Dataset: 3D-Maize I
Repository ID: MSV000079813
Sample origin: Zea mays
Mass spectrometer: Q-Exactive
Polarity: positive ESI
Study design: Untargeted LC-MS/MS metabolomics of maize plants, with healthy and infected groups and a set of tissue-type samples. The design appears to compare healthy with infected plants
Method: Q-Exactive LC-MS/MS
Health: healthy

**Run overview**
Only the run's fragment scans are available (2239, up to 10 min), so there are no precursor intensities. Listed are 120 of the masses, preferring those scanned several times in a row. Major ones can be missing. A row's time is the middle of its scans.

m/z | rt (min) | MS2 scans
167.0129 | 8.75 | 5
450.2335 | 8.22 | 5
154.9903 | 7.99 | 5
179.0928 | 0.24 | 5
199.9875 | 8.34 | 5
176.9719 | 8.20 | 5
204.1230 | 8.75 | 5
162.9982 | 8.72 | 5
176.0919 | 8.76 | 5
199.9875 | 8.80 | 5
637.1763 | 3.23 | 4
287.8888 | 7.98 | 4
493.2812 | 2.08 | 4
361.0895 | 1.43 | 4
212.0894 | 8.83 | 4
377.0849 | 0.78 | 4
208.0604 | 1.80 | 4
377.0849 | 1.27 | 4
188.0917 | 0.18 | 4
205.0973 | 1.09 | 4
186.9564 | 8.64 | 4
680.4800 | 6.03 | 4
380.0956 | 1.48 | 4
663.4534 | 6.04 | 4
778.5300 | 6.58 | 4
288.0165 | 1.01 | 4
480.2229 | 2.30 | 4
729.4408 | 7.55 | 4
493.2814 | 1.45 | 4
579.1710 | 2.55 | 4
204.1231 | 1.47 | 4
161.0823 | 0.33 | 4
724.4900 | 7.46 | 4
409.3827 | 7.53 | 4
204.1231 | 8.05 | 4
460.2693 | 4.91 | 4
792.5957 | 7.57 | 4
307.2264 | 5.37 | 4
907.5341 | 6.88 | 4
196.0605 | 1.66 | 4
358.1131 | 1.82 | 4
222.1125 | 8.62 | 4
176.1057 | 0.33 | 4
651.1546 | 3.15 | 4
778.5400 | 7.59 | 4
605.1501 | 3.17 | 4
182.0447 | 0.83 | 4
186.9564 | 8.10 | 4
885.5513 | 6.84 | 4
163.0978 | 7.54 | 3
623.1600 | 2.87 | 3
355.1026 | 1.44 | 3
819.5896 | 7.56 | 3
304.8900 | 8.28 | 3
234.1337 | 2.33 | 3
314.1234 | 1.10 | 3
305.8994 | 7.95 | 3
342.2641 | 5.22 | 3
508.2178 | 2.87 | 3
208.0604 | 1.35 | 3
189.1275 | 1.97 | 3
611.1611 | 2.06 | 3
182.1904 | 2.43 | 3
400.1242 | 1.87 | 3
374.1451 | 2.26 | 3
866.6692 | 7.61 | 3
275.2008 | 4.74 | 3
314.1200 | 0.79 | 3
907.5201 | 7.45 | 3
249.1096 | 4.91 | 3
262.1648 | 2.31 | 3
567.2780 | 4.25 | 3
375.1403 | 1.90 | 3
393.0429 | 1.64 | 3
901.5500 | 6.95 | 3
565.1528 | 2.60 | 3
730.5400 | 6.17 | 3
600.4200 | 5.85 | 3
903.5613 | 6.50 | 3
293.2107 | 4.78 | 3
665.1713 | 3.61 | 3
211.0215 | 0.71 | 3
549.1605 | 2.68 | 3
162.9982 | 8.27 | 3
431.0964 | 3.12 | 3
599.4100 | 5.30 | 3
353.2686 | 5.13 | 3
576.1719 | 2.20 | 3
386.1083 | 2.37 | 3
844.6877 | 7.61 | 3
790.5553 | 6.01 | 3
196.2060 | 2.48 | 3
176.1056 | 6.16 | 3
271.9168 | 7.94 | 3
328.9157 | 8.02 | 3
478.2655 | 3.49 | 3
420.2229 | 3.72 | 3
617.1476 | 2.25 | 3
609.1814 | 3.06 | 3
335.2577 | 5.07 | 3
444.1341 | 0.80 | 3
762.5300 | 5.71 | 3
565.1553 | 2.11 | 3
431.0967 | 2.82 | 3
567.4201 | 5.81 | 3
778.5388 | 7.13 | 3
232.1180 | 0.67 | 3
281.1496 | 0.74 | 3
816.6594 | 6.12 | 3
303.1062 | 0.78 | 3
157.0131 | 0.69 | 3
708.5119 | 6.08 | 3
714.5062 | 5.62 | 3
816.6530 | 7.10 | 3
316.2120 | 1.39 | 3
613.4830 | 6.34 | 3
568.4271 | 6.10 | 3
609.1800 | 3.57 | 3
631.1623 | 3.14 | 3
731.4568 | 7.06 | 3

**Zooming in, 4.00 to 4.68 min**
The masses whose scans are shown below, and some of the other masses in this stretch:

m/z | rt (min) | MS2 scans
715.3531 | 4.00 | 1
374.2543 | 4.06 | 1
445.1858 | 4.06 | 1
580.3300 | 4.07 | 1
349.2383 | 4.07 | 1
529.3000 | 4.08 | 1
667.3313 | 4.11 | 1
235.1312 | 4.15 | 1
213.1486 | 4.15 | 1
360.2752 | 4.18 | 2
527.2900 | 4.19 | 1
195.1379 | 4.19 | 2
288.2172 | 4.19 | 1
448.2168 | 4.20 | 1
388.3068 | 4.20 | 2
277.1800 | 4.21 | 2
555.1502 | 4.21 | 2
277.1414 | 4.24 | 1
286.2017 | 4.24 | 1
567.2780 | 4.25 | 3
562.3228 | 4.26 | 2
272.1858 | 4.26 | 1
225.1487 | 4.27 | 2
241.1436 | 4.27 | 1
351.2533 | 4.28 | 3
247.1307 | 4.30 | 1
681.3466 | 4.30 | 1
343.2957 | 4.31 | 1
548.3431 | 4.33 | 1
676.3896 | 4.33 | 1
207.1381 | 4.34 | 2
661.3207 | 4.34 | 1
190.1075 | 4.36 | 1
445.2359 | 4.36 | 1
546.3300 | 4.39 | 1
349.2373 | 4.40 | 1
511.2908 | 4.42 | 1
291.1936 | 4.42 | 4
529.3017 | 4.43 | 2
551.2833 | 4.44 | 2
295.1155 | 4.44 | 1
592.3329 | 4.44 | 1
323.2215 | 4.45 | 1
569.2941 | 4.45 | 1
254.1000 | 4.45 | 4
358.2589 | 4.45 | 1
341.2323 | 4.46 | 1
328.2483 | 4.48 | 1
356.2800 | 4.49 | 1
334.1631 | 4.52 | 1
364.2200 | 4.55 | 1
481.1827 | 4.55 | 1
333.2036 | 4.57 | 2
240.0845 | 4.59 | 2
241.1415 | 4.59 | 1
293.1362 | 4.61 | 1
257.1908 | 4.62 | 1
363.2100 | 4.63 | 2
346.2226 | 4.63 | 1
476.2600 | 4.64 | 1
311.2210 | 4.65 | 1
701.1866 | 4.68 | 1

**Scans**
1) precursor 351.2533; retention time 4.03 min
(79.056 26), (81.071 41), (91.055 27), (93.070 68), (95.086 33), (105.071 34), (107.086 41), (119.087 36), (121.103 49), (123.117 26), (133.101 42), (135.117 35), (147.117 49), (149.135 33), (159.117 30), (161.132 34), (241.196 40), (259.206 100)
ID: The ion is C21H35O4+.
Fragment ions:
m/z 81.071 C6H9+
m/z 91.055 C7H7+
m/z 93.070 C7H9+
m/z 95.086 C7H11+
m/z 107.086 C8H11+
m/z 123.117 C9H15+
m/z 133.101 C10H13+
m/z 135.117 C10H15+
m/z 147.117 C11H15+
m/z 159.117 C12H15+ loss of C9H20O4
m/z 161.132 C12H17+ loss of C9H18O4
m/z 241.196 C18H25+
m/z 259.206 C18H27O+ loss of C3H8O3

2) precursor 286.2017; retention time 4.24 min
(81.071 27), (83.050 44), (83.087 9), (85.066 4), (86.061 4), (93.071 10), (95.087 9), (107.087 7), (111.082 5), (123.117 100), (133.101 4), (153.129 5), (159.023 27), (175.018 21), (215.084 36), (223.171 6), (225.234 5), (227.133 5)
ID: C15H28NO4+; most likely C15H24O4 as [M+NH4]+. No structure assigned.
Fragment ions:
m/z 83.050 C5H7O+
m/z 83.087 C6H11+
m/z 93.071 C7H9+ loss of C8H19NO4
m/z 95.087 C7H11+ loss of C8H17NO4
m/z 123.117 C9H15+ loss of C6H13NO4
m/z 133.101 C10H13+

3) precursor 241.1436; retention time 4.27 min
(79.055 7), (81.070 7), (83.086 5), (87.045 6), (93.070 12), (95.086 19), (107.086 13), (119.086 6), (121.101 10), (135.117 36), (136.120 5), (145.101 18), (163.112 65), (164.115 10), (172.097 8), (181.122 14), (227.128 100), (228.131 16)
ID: C13H21O4+; most likely C13H20O4 as [M+H]+. No structure assigned.
Fragment ions:
m/z 79.055 C6H7+ loss of C7H14O4
m/z 81.070 C6H9+ loss of C7H12O4
m/z 83.086 C6H11+ loss of C7H10O4
m/z 87.045 C4H7O2+ loss of C9H14O2
m/z 93.070 C7H9+ loss of C6H12O4
m/z 95.086 C7H11+ loss of C6H10O4
m/z 107.086 C8H11+ loss of C5H10O4
m/z 119.086 C9H11+ loss of C4H10O4
m/z 121.101 C9H13+ loss of C4H8O4
m/z 135.117 C10H15+ loss of C3H6O4
m/z 145.101 C11H13+
m/z 163.112 C11H15O+ loss of C2H6O3
m/z 181.122 C11H17O2+ loss of C2H4O2
m/z 227.128 C12H19O4+ loss of CH2

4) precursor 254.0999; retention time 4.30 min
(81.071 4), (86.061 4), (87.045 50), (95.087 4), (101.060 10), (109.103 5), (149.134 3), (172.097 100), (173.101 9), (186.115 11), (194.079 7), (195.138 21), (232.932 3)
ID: C10H17NNaO5+; most likely C10H17NO5 as [M+Na]+. No structure assigned. Likely class: Carboxylic acids and derivatives. This ion alone may not settle the call.
Fragment ions:
m/z 87.045 C4H7O2+ loss of C6H10NNaO3
m/z 101.060 C5H9O2+ loss of C5H8NNaO3
m/z 172.097 C8H14NO3+ loss of C2H3NaO2
m/z 194.079 C8H13NNaO3+ loss of C2H4O2

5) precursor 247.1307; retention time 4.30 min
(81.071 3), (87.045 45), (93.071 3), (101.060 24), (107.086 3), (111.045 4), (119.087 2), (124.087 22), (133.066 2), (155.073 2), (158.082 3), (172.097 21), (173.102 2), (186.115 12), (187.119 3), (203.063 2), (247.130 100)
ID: The ion is C13H20NaO3+. This ion alone may not settle the call.
Fragment ions:
m/z 81.071 C6H9+ loss of C7H11NaO3
m/z 87.045 C4H7O2+ loss of C9H13NaO
m/z 93.071 C7H9+ loss of C6H11NaO3
m/z 101.060 C5H9O2+ loss of C8H11NaO
m/z 107.086 C8H11+ loss of C5H9NaO3
m/z 111.045 C6H7O2+ loss of C7H13NaO
m/z 247.130 precursor

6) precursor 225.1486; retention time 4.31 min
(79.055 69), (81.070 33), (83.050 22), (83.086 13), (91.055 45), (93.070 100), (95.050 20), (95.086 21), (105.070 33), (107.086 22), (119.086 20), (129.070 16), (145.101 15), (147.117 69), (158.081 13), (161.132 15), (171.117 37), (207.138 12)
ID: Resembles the [M+H-H2O]+ spectrum of Brassylic acid (O=C(O)CCCCCCCCCCCC(=O)O, m/z 227.1642); the precursor differs by -H2. Ion formula C13H21O3+. The scaffold is a hypothesis.
Fragment ions:
m/z 79.055 C6H7+ loss of C7H14O3
m/z 81.070 C6H9+ loss of C7H12O3
m/z 83.050 C5H7O+ loss of C8H14O2
m/z 83.086 C6H11+ loss of C7H10O3
m/z 91.055 C7H7+ loss of C6H14O3
m/z 93.070 C7H9+ loss of C6H12O3
m/z 95.050 C6H7O+ loss of C7H14O2
m/z 95.086 C7H11+ loss of C6H10O3
m/z 105.070 C8H9+ loss of C5H12O3
m/z 107.086 C8H11+ loss of C5H10O3
m/z 119.086 C9H11+ loss of C4H10O3
m/z 129.070 C10H9+
m/z 145.101 C11H13+
m/z 147.117 C11H15+ loss of C2H6O3
m/z 161.132 C12H17+ loss of CH2O2 + H2O
m/z 171.117 C13H15+ loss of 3 H2O
m/z 207.138 C13H19O2+ loss of H2O

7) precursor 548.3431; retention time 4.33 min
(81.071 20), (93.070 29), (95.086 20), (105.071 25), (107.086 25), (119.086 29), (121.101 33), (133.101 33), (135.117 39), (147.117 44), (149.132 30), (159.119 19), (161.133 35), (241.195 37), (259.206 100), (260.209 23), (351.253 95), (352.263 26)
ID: The ion is C27H50NO10+.
Fragment ions:
m/z 81.071 C6H9+
m/z 93.070 C7H9+
m/z 95.086 C7H11+
m/z 107.086 C8H11+
m/z 119.086 C9H11+
m/z 121.101 C9H13+
m/z 133.101 C10H13+
m/z 135.117 C10H15+
m/z 147.117 C11H15+
m/z 149.132 C11H17+
m/z 161.133 C12H17+
m/z 241.195 C18H25+
m/z 259.206 C18H27O+
m/z 351.253 C21H35O4+ loss of C6H15NO6
m/z 352.263 C24H34NO+

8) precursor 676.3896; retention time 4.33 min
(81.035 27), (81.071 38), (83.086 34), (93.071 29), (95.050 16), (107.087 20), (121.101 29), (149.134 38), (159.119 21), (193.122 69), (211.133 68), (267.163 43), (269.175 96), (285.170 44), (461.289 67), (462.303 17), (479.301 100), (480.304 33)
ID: The ion is C33H58NO13+.
Fragment ions:
m/z 81.071 C6H9+
m/z 83.086 C6H11+
m/z 93.071 C7H9+
m/z 121.101 C9H13+
m/z 193.122 C12H17O2+
m/z 211.133 C12H19O3+
m/z 267.163 C18H21NO+•
m/z 269.175 C15H25O4+
m/z 285.170 C15H25O5+
m/z 479.301 C27H43O7+ loss of C6H15NO6

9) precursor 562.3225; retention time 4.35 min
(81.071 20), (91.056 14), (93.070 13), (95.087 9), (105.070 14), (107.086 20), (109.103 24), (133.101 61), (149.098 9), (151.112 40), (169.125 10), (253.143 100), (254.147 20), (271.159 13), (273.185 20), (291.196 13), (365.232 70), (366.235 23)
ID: C27H48NO11+; most likely C27H44O11 as [M+NH4]+. No structure assigned.
Fragment ions:
m/z 81.071 C6H9+
m/z 93.070 C7H9+
m/z 105.070 C8H9+
m/z 107.086 C8H11+
m/z 133.101 C10H13+
m/z 151.112 C10H15O+
m/z 253.143 C14H21O4+
m/z 273.185 C18H25O2+
m/z 291.196 C18H27O3+
m/z 365.232 C21H33O5+ loss of C6H15NO6

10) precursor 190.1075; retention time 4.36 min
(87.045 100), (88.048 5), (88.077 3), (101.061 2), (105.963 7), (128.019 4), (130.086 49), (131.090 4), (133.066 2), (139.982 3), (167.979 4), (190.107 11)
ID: The ion is C8H16NO4+. Likely class: Carboxylic acids and derivatives.
Fragment ions:
m/z 87.045 C4H7O2+ loss of C4H9NO2
m/z 130.086 C6H12NO2+ loss of C2H4O2
m/z 190.107 precursor

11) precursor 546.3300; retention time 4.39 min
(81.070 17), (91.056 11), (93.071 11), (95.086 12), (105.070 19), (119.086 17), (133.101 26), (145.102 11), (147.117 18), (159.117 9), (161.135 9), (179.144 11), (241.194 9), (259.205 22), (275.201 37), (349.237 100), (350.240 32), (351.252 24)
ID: C27H48NO10+; most likely C27H44O10 as [M+NH4]+. No structure assigned.
Fragment ions:
m/z 81.070 C6H9+
m/z 95.086 C7H11+
m/z 105.070 C8H9+
m/z 119.086 C9H11+
m/z 133.101 C10H13+
m/z 145.102 C11H13+
m/z 147.117 C11H15+
m/z 159.117 C12H15+
m/z 179.144 C12H19O+
m/z 241.194 C18H25+
m/z 259.205 C18H27O+
m/z 275.201 C18H27O2+
m/z 349.237 C21H33O4+ loss of C6H15NO6

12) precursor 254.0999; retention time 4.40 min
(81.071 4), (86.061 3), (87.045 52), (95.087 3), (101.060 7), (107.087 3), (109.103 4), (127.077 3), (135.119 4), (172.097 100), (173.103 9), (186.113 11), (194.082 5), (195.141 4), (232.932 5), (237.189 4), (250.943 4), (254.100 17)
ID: C10H17NNaO5+; most likely C10H17NO5 as [M+Na]+. No structure assigned. Likely class: Carboxylic acids and derivatives. This ion alone may not settle the call.
Fragment ions:
m/z 87.045 C4H7O2+ loss of C6H10NNaO3
m/z 101.060 C5H9O2+ loss of C5H8NNaO3
m/z 172.097 C8H14NO3+ loss of C2H3NaO2
m/z 186.113 C9H16NO3+ loss of CHNaO2
m/z 194.082 C10H12NO3+
m/z 254.100 precursor

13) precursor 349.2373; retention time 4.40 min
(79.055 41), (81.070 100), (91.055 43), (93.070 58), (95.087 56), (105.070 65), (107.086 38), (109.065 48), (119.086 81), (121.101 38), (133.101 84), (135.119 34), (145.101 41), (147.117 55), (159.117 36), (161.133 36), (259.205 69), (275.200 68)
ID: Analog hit: FA 18:2;O3 | [M+H-2H2O]+ | delta +56.0262 | +C3H4O. Ion formula C21H33O4+. The formula is firmer than the structure.
Fragment ions:
m/z 79.055 C6H7+
m/z 81.070 C6H9+
m/z 91.055 C7H7+
m/z 93.070 C7H9+
m/z 105.070 C8H9+
m/z 107.086 C8H11+
m/z 109.065 C7H9O+
m/z 119.086 C9H11+
m/z 121.101 C9H13+
m/z 133.101 C10H13+
m/z 145.101 C11H13+
m/z 147.117 C11H15+
m/z 159.117 C12H15+ loss of C9H18O4
m/z 161.133 C12H17+ loss of C9H16O4
m/z 275.200 C18H27O2+ loss of C3H6O2

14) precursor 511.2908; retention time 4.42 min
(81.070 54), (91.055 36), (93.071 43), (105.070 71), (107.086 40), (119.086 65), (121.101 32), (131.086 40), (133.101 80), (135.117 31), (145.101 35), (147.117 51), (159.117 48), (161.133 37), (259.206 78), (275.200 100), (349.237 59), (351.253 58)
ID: The ion is C27H43O9+.
Fragment ions:
m/z 81.070 C6H9+
m/z 91.055 C7H7+
m/z 93.071 C7H9+
m/z 105.070 C8H9+
m/z 107.086 C8H11+
m/z 119.086 C9H11+
m/z 121.101 C9H13+
m/z 131.086 C10H11+
m/z 133.101 C10H13+
m/z 135.117 C10H15+
m/z 145.101 C11H13+
m/z 147.117 C11H15+
m/z 159.117 C12H15+
m/z 161.133 C12H17+
m/z 259.206 C18H27O+
m/z 275.200 C18H27O2+
m/z 349.237 C21H33O4+ loss of C6H10O5
m/z 351.253 C21H35O4+ loss of C6H8O5

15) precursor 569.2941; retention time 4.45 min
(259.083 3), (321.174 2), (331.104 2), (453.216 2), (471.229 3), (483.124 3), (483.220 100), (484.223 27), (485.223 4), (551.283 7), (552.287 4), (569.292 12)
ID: C27H46NaO11+; most likely C27H46O11 as [M+Na]+. No structure assigned.
Fragment ions:
m/z 483.220 C22H36NaO10+ loss of C5H10O
m/z 551.283 C27H44NaO10+ loss of H2O
m/z 569.292 precursor

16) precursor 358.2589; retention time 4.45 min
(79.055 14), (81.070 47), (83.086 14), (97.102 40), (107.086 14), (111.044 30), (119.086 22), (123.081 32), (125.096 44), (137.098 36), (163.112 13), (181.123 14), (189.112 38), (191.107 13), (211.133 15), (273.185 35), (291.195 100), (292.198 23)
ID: C19H36NO5+; most likely C19H32O5 as [M+NH4]+. No structure assigned.
Fragment ions:
m/z 79.055 C6H7+
m/z 81.070 C6H9+
m/z 83.086 C6H11+
m/z 97.102 C7H13+
m/z 107.086 C8H11+
m/z 111.044 C6H7O2+
m/z 119.086 C9H11+
m/z 123.081 C8H11O+
m/z 125.096 C8H13O+
m/z 163.112 C11H15O+
m/z 181.123 C11H17O2+ loss of C8H19NO3
m/z 189.112 C9H17O4+ loss of C10H19NO
m/z 191.107 C12H15O2+
m/z 211.133 C12H19O3+ loss of C7H17NO2
m/z 273.185 C18H25O2+
m/z 291.195 C18H27O3+

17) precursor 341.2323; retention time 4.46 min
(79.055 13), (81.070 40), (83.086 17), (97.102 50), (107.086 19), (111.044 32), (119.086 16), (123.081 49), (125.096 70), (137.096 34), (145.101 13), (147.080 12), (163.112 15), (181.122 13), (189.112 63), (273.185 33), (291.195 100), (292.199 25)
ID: Comes out with scan 16, and the two masses fit one molecule, C19H32O5, as [M+NH4]+ there and [M+H]+ here. That would make the ion C19H33O5+.
Fragment ions:
m/z 79.055 C6H7+
m/z 81.070 C6H9+
m/z 83.086 C6H11+
m/z 97.102 C7H13+
m/z 107.086 C8H11+
m/z 111.044 C6H7O2+
m/z 119.086 C9H11+
m/z 123.081 C8H11O+
m/z 125.096 C8H13O+
m/z 137.096 C9H13O+
m/z 145.101 C11H13+
m/z 147.080 C10H11O+
m/z 163.112 C11H15O+ loss of C8H18O4
m/z 181.122 C11H17O2+ loss of C8H16O3
m/z 189.112 C9H17O4+ loss of C10H16O
m/z 273.185 C18H25O2+
m/z 291.195 C18H27O3+

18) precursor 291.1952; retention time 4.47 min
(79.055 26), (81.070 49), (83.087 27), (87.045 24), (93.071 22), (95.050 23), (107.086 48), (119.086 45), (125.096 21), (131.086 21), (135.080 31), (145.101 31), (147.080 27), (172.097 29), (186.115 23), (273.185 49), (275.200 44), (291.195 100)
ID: The ion is C18H27O3+.
Fragment ions:
m/z 79.055 C6H7+
m/z 81.070 C6H9+
m/z 87.045 C4H7O2+
m/z 95.050 C6H7O+ loss of C12H20O2
m/z 107.086 C8H11+ loss of C10H16O3
m/z 119.086 C9H11+ loss of C9H16O3
m/z 125.096 C8H13O+ loss of C10H14O2
m/z 131.086 C10H11+ loss of C8H16O3
m/z 135.080 C9H11O+ loss of C9H16O2
m/z 145.101 C11H13+ loss of C7H14O3
m/z 147.080 C10H11O+ loss of C8H16O2
m/z 273.185 C18H25O2+ loss of H2O
m/z 291.195 precursor

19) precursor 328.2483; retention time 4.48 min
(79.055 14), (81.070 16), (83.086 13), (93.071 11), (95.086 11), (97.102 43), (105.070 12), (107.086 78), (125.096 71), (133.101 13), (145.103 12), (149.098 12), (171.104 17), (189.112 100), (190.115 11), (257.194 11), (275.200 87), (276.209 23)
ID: C18H34NO4+; most likely C18H30O4 as [M+NH4]+. No structure assigned.
Fragment ions:
m/z 79.055 C6H7+
m/z 81.070 C6H9+
m/z 83.086 C6H11+
m/z 95.086 C7H11+
m/z 97.102 C7H13+
m/z 105.070 C8H9+
m/z 107.086 C8H11+
m/z 125.096 C8H13O+
m/z 133.101 C10H13+
m/z 171.104 C12H13N+•
m/z 189.112 C9H17O4+ loss of C9H17N
m/z 275.200 C18H27O2+ loss of 2 H2O + NH3
m/z 276.209 C18H28O2+•

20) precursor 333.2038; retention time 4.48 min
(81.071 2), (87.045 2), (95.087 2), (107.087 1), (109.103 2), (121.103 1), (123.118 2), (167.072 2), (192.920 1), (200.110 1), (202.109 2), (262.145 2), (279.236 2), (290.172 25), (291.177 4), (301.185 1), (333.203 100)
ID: The ion is C18H30NaO4+. This ion alone may not settle the call.

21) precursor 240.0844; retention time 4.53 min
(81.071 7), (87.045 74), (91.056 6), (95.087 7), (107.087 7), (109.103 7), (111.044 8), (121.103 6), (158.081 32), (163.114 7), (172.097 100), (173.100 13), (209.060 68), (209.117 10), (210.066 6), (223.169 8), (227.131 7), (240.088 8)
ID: C9H15NNaO5+; most likely C9H15NO5 as [M+Na]+. No structure assigned. Likely class: Carboxylic acids and derivatives. This ion alone may not settle the call.
Fragment ions:
m/z 87.045 C4H7O2+ loss of C5H8NNaO3
m/z 111.044 C6H7O2+ loss of C3H8NNaO3
m/z 158.081 C7H12NO3+ loss of C2H3NaO2
m/z 172.097 C8H14NO3+ loss of CHNaO2

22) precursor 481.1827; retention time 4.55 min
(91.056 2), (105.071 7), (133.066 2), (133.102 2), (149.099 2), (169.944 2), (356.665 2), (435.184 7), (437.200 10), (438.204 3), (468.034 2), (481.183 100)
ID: Ion formula probably C25H30NaO8+. This ion alone may not settle the call.

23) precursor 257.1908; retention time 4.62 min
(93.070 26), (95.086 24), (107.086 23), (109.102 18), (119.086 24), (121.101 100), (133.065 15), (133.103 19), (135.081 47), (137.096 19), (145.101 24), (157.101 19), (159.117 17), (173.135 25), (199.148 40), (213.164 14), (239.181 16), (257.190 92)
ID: The ion is C18H25O+. Likely class: Prenol lipids.
Fragment ions:
m/z 93.070 C7H9+ loss of C11H16O
m/z 95.086 C7H11+ loss of C11H14O
m/z 107.086 C8H11+ loss of C10H14O
m/z 109.102 C8H13+ loss of C10H12O
m/z 119.086 C9H11+ loss of C9H14O
m/z 121.101 C9H13+ loss of C9H12O
m/z 133.065 C9H9O+ loss of C9H16
m/z 135.081 C9H11O+ loss of C9H14
m/z 137.096 C9H13O+ loss of C9H12
m/z 145.101 C11H13+ loss of C7H12O
m/z 157.101 C12H13+ loss of C6H12O
m/z 159.117 C12H15+ loss of C6H10O
m/z 199.148 C15H19+ loss of C3H6O
m/z 213.164 C16H21+ loss of C2H4O
m/z 239.181 C18H23+ loss of H2O
m/z 257.190 precursor

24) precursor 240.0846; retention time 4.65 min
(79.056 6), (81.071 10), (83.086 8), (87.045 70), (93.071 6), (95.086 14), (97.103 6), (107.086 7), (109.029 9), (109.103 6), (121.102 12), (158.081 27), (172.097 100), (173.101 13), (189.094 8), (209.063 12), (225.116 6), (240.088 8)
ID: C9H15NNaO5+; most likely C9H15NO5 as [M+Na]+. No structure assigned. Likely class: Carboxylic acids and derivatives. This ion alone may not settle the call.
Fragment ions:
m/z 81.071 C6H9+ loss of C3H6NNaO5
m/z 83.086 C6H11+ loss of C3H4NNaO5
m/z 87.045 C4H7O2+ loss of C5H8NNaO3
m/z 95.086 C7H11+ loss of C2H4NNaO5
m/z 107.086 C8H11+ loss of CH4NNaO5
m/z 109.029 C6H5O2+
m/z 158.081 C7H12NO3+ loss of C2H3NaO2
m/z 172.097 C8H14NO3+ loss of CHNaO2

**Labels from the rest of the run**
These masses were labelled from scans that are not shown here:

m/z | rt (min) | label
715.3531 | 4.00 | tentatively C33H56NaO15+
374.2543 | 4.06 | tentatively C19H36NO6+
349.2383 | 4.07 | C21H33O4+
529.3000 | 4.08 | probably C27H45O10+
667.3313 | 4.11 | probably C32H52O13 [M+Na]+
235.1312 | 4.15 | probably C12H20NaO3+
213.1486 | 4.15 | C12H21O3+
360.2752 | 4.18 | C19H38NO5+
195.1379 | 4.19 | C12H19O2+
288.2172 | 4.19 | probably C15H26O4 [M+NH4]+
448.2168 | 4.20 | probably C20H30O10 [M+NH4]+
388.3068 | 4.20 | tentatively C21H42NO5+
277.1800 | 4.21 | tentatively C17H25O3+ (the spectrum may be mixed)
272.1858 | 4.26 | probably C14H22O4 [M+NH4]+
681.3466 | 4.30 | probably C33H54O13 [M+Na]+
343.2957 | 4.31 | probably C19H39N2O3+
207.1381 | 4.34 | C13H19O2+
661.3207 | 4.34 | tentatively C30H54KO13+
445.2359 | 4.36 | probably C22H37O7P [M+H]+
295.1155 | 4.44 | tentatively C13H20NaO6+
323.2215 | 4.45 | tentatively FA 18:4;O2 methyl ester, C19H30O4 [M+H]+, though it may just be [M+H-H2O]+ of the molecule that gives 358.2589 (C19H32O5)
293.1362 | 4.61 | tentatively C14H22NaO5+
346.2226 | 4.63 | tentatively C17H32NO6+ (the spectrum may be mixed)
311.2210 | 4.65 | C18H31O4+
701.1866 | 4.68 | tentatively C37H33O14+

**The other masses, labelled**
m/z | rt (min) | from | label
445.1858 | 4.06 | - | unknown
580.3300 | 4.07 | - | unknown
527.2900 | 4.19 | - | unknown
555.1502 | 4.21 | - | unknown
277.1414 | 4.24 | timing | probably [M+Na]+ of the molecule that gives 272.1858 (C14H22O4)
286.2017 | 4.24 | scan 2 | probably C15H24O4 [M+NH4]+
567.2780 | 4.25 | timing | probably [M+Na]+ of the molecule that gives 562.3228 (C27H44O11)
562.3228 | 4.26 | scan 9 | probably C27H44O11 [M+NH4]+
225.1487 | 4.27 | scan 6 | C13H21O3+
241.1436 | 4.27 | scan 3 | probably C13H20O4 [M+H]+
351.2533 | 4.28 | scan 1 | C21H35O4+
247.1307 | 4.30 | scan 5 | probably C13H20NaO3+
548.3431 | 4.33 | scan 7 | C27H50NO10+
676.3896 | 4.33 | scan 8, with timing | probably [M+NH4]+ of the molecule that gives 681.3466 (C33H54O13)
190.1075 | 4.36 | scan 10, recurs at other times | C8H16NO4+ (perhaps background, or a peak's tail)
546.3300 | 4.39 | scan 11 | probably C27H44O10 [M+NH4]+
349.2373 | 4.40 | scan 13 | C21H33O4+
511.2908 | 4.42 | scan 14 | C27H43O9+
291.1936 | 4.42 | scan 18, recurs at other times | C18H27O3+ (perhaps background, or a peak's tail)
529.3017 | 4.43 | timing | probably [M+H]+ of the molecule that gives 546.3300 (C27H44O10)
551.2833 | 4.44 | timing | probably [M+Na]+ of the molecule that gives 546.3300 (C27H44O10)
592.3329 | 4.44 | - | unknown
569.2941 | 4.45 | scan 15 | probably C27H46O11 [M+Na]+
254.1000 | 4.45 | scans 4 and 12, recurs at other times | probably C10H17NO5 [M+Na]+ (perhaps background, or a peak's tail)
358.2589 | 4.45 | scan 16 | probably C19H32O5 [M+NH4]+
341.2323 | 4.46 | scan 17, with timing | probably [M+H]+ of the molecule that gives 358.2589 (C19H32O5)
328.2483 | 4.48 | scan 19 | probably C18H30O4 [M+NH4]+
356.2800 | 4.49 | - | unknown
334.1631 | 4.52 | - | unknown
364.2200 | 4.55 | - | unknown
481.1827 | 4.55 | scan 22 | tentatively C25H30NaO8+
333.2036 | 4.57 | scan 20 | probably C18H30NaO4+
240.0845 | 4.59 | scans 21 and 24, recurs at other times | probably C9H15NO5 [M+Na]+ (perhaps background, or a peak's tail)
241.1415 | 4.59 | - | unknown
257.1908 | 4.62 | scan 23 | C18H25O+
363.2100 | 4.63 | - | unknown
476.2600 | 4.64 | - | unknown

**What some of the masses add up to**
- At 4.26 min, 2 masses probably come from one molecule, C27H44O11: 562.3228 [M+NH4]+ and 567.2780 [M+Na]+.
- At 4.26 min, 2 masses probably come from one molecule, C14H22O4: 272.1858 [M+NH4]+ and 277.1414 [M+Na]+.
- At 4.30 min, 2 masses probably come from one molecule, C33H54O13: 681.3466 [M+Na]+ and 676.3896 [M+NH4]+.
- At 4.39 min, 3 masses probably come from one molecule, C27H44O10: 546.3300 [M+NH4]+, 529.3017 [M+H]+ and 551.2833 [M+Na]+.
- At 4.45 min, 2 masses probably come from one molecule, C19H32O5: 358.2589 [M+NH4]+ and 341.2323 [M+H]+.